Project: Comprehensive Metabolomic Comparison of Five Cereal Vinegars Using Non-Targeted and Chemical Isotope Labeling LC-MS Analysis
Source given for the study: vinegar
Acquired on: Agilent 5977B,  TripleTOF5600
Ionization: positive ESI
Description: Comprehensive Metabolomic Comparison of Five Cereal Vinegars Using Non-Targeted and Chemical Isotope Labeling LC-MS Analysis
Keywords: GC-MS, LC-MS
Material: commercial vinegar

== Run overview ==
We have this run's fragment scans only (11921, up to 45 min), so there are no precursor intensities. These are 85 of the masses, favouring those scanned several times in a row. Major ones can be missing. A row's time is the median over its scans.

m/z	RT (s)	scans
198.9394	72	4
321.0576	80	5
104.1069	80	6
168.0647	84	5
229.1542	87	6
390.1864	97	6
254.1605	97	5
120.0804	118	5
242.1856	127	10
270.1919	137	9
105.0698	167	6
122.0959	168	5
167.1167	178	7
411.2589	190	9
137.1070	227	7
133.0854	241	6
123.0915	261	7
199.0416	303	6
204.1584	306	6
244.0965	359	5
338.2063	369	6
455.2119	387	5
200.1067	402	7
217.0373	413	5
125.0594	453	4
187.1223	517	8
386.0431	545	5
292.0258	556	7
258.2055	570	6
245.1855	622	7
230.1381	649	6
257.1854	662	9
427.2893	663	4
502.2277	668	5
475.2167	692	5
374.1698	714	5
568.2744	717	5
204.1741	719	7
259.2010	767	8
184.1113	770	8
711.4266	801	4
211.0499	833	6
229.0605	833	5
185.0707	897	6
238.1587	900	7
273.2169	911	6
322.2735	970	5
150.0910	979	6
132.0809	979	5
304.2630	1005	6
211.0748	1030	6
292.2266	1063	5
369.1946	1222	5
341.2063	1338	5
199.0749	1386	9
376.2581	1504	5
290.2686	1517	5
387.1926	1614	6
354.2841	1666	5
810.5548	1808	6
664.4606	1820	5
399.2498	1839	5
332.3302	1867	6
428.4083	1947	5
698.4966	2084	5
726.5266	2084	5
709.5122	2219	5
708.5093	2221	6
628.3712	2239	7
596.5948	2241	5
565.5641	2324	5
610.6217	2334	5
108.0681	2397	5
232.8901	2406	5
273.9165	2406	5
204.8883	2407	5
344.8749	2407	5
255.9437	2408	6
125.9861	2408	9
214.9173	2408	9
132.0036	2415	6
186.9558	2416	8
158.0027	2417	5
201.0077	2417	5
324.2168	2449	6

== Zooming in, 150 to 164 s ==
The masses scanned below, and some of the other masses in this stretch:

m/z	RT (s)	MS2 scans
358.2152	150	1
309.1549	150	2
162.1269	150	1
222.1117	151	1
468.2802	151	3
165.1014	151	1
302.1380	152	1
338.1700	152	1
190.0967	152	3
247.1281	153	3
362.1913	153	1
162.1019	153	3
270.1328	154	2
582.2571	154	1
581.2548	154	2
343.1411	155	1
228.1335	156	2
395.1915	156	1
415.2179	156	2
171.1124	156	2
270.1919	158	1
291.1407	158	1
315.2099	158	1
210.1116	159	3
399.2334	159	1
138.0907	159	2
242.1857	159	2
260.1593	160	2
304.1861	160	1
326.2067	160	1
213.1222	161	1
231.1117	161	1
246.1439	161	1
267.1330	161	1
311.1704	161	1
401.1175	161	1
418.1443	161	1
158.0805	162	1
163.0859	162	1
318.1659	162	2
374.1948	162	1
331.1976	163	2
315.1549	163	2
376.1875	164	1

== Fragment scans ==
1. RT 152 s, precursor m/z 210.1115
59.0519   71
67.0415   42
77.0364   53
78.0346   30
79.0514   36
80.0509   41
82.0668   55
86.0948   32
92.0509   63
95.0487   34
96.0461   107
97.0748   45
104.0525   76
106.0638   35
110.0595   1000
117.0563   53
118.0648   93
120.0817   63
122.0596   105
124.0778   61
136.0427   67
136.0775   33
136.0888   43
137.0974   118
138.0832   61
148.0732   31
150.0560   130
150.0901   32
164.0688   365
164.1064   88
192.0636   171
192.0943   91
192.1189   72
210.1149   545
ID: Fragments with one fitting formula: 120.0817 C8H10N+, 118.0648 C8H8N+.

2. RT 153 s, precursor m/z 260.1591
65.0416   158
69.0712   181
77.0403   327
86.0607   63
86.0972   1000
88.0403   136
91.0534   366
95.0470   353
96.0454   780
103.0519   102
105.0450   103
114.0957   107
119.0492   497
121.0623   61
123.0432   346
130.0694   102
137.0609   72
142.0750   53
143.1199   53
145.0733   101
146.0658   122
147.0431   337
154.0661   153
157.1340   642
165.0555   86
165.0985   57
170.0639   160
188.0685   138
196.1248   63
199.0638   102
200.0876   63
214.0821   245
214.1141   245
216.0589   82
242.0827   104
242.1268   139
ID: Ion C11H22N3O4+, likely [M+H]+ of C11H21N3O4; structure open. Estimated probability 0.95.
Assigned peaks: 86.0607 = C4H8NO+; 86.0972 = C5H12N+; 88.0403 = C3H6NO2+; 91.0534 = C7H7+; 95.0470 = C4H5N3+•; 96.0454 = C5H6NO+; 105.0450 = C6H5N2+; 119.0492 = C8H7O+; 123.0432 = C7H7O2+; 137.0609 = C8H9O2+; 157.1340 = C8H17N2O+; 242.1268 = C11H18N2O4+•

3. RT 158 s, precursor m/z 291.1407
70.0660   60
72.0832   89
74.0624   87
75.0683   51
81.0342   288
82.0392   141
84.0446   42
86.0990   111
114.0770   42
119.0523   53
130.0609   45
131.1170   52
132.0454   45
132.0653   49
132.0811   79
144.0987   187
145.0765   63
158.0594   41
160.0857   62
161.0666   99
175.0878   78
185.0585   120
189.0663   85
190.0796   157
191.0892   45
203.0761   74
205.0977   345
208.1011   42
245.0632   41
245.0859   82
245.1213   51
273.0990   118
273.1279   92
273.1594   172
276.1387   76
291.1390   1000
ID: Best ion formula, uncertain: C16H20NO4+. What was isolated is the M+1 isotope of that ion.

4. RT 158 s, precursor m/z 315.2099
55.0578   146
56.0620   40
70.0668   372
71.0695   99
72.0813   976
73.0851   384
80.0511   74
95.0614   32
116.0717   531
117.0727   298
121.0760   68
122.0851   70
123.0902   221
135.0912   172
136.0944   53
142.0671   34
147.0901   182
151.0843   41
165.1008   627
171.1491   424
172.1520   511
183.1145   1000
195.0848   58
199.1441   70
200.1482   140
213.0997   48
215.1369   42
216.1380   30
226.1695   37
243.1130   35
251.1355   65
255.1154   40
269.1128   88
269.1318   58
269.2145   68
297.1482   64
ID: Fragments with one fitting formula: 116.0717 C5H10NO2+, 72.0813 C4H10N+.

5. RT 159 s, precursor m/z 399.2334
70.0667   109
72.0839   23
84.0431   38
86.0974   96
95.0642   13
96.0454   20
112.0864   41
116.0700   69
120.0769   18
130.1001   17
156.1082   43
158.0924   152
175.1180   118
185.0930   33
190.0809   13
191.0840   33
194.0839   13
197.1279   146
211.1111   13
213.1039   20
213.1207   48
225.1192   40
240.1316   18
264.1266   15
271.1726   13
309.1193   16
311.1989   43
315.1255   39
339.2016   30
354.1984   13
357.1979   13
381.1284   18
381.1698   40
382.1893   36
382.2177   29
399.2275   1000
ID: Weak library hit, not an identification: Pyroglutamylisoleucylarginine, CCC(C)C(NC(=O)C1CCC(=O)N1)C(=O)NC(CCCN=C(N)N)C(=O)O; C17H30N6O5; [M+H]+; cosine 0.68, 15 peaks. Fragments with one fitting formula: 116.0700 C5H10NO2+, 112.0864 C5H10N3+, 96.0454 C5H6NO+, 86.0974 C5H12N+.

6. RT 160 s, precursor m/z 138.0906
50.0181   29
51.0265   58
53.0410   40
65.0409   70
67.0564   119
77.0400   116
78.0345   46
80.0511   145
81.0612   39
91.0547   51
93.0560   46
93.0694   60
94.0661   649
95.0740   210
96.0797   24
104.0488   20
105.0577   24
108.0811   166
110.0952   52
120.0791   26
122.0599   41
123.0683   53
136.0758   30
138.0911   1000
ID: Ion C8H12NO+, likely [M+H]+ of C8H11NO; structure open. Estimated probability 0.99.
Assigned peaks: 78.0345 = C5H4N+ (loss of C3H8O); 91.0547 = C7H7+ (loss of CH5NO); 93.0694 = C7H9+ (loss of CH3NO); 94.0661 = C6H8N+ (loss of C2H4O); 108.0811 = C7H10N+ (loss of CH2O); 122.0599 = C7H8NO+ (loss of CH4); 138.0911 = C8H12NO+ (precursor)

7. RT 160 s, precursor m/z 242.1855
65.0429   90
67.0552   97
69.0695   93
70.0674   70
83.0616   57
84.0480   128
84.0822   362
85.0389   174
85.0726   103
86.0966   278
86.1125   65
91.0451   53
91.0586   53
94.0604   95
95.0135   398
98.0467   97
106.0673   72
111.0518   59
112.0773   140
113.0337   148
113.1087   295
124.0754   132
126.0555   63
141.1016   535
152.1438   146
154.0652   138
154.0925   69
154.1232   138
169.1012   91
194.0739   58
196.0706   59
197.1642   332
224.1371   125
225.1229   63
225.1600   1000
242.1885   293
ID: Best ion formula, uncertain: C12H24N3O2+. Estimated probability 0.66.
Assigned peaks: 67.0552 = C5H7+; 69.0695 = C5H9+; 83.0616 = C4H7N2+; 85.0389 = C3H5N2O+; 86.0966 = C5H12N+; 95.0135 = C5H3O2+; 113.0337 = C4H5N2O2+; 124.0754 = C7H10NO+; 126.0555 = C6H8NO2+; 141.1016 = C7H13N2O+; 152.1438 = C10H18N+ (loss of C2H6N2O2); 154.1232 = C9H16NO+ (loss of C3H8N2O); 197.1642 = C11H21N2O+ (loss of CH3NO); 225.1600 = C12H21N2O2+ (loss of NH3); 242.1885 = C12H24N3O2+ (precursor)

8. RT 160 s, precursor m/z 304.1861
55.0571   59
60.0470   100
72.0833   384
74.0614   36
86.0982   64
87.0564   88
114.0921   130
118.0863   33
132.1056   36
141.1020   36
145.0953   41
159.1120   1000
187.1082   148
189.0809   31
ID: Best ion formula, uncertain: C13H26N3O5+. Another ion of the same compound would help confirm this. Estimated probability 0.51.
Assigned peaks: 87.0564 = C3H7N2O+; 114.0921 = C6H12NO+; 159.1120 = C7H15N2O2+; 187.1082 = C8H15N2O3+

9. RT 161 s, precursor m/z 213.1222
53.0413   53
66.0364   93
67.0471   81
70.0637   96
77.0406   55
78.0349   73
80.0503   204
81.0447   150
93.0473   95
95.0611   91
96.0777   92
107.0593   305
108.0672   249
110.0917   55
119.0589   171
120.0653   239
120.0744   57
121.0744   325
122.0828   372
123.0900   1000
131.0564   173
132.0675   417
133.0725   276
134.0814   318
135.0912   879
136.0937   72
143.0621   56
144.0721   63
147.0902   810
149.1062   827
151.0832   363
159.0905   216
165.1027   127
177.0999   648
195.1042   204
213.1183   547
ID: Precursor loses 3 H2O to 159.0905, CH2O2 + H2O to 149.1062. Fragments with one fitting formula: 135.0912 C8H11N2+, 134.0814 C5H12NO3+, 120.0653 C4H10NO3+, 95.0611 C5H7N2+, 81.0447 C4H5N2+, 80.0503 C5H6N+.

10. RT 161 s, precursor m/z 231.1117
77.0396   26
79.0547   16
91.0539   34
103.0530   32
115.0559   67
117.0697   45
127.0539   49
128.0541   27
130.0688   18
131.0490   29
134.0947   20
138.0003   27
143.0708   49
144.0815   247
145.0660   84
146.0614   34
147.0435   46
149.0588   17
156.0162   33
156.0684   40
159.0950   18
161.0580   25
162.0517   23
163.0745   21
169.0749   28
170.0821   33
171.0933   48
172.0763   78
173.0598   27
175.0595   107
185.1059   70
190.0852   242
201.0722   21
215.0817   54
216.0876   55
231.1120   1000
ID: Ion formula C13H15N2O2+; adduct and structure open. Estimated probability 1.00.
Assigned peaks: 77.0396 = C6H5+; 79.0547 = C6H7+; 91.0539 = C7H7+; 117.0697 = C9H9+; 127.0539 = C10H7+; 131.0490 = C9H7O+; 144.0815 = C10H10N+ (loss of C3H5NO2); 145.0660 = C10H9O+ (loss of C3H6N2O); 147.0435 = C9H7O2+ (loss of C4H8N2); 149.0588 = C9H9O2+ (loss of C4H6N2); 156.0684 = C10H8N2+•; 163.0745 = C10H11O2+ (loss of C3H4N2); 172.0763 = C11H10NO+ (loss of C2H5NO); 173.0598 = C11H9O2+ (loss of C2H6N2); 190.0852 = C11H12NO2+ (loss of C2H3N); 215.0817 = C12H11N2O2+ (loss of CH4); 231.1120 = C13H15N2O2+ (precursor)

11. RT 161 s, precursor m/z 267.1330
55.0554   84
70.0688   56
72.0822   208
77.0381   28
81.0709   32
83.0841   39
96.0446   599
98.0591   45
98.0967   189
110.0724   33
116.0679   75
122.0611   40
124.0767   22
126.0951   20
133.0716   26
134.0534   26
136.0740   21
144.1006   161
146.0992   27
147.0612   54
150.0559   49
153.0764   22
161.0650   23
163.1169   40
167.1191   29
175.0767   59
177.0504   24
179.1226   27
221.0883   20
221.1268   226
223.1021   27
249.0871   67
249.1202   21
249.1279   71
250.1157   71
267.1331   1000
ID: Fragments with one fitting formula: 98.0967 C6H12N+, 81.0709 C6H9+, 55.0554 C4H7+.

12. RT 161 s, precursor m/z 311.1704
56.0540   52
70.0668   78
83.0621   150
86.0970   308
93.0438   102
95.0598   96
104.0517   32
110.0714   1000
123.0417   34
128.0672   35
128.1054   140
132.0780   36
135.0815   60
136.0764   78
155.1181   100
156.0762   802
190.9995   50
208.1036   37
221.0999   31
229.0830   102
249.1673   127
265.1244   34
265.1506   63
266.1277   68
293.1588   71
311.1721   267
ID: Ion C14H23N4O4+, likely [M+H]+ of C14H22N4O4; structure open. Estimated probability 0.95.
Assigned peaks: 86.0970 = C5H12N+; 93.0438 = C5H5N2+; 95.0598 = C5H7N2+; 110.0714 = C5H8N3+; 135.0815 = C9H11O+; 136.0764 = C8H10NO+; 155.1181 = C8H15N2O+; 156.0762 = C6H10N3O2+; 311.1721 = C14H23N4O4+ (precursor)

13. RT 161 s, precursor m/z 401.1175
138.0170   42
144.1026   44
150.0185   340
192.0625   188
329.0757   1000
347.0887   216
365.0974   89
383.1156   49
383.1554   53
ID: Candidate ion formulas, none certain: C16H21N2O10+ 0.35. Precursor loses 3 H2O to 347.0887.

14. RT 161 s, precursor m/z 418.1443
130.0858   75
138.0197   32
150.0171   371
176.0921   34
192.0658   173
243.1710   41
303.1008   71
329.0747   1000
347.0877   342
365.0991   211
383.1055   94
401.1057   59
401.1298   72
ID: Candidate ion formulas, none certain: C16H24N3O10+ 0.22.

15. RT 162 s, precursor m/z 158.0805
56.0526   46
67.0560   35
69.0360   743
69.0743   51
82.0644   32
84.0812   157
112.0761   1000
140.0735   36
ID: Best ion formula, uncertain: C7H12NO3+. The call may need more than this one scan. Estimated probability 0.70.
Assigned peaks: 84.0812 = C5H10N+ (loss of C2H2O3); 112.0761 = C6H10NO+ (loss of CH2O2)
Structure candidates for C7H11NO3 [M+H]+, most likely first: N-acetylproline, CC(=O)N1CCCC1C(=O)O 11%; 1-(2-oxoethyl)pyrrolidine-2-carboxylic acid, O=CCN1CCCC1C(=O)O 5%; not listed 84%

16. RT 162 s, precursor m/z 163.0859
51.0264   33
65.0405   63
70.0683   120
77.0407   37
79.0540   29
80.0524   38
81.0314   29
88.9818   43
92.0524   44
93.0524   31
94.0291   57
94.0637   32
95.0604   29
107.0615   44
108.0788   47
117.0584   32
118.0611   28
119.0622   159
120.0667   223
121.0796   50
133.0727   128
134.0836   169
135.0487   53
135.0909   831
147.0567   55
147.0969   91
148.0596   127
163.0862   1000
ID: Ion formula C9H11N2O+; adduct and structure open. Another ion of the same compound would help confirm this. Estimated probability 0.96.
Assigned peaks: 94.0291 = C5H4NO+ (loss of C4H7N); 107.0615 = C6H7N2+ (loss of C3H4O); 134.0836 = C8H10N2+•; 135.0909 = C8H11N2+ (loss of CO); 163.0862 = C9H11N2O+ (precursor)

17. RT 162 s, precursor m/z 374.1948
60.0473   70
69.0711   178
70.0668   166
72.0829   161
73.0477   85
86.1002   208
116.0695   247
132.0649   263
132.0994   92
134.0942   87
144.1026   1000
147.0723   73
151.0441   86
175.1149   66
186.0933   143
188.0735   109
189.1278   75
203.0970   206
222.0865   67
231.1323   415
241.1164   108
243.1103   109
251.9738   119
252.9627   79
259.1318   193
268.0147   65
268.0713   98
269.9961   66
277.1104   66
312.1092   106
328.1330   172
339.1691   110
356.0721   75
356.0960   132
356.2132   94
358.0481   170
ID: Best ion formula, uncertain: C21H28NO5+.

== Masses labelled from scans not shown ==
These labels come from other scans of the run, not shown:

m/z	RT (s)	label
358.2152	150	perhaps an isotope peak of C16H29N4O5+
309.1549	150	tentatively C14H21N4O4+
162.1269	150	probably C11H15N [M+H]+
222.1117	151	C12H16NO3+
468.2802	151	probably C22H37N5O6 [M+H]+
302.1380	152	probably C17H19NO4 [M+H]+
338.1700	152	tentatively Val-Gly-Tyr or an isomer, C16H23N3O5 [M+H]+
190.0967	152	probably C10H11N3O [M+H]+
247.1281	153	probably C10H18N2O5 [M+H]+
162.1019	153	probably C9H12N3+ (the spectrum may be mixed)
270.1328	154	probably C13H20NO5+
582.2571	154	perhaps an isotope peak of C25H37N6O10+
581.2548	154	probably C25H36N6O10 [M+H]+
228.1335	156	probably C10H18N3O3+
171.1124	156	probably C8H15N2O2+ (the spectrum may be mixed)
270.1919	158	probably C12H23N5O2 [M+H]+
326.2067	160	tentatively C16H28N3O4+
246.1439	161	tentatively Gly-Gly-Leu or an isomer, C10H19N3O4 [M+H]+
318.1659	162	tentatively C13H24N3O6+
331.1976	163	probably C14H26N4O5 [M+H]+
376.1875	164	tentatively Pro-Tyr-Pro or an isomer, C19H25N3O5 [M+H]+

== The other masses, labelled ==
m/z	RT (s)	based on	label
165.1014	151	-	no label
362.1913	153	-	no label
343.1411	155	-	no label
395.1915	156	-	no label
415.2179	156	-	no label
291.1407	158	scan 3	perhaps an isotope peak of C16H20NO4+
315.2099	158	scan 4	no label
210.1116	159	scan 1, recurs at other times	no label (perhaps background, or a peak's tail)
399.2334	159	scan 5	no label
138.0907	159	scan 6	probably C8H11NO [M+H]+
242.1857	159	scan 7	tentatively C12H24N3O2+
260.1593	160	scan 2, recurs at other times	probably C11H21N3O4 [M+H]+ (perhaps background, or a peak's tail)
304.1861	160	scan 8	tentatively C13H26N3O5+
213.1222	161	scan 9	no label
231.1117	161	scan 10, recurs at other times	C13H15N2O2+ (perhaps background, or a peak's tail)
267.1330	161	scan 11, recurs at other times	no label (perhaps background, or a peak's tail)
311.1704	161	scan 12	probably C14H22N4O4 [M+H]+
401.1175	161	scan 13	no label
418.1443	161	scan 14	no label
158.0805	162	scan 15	tentatively C7H12NO3+
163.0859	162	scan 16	probably C9H11N2O+
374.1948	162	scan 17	tentatively C21H28NO5+
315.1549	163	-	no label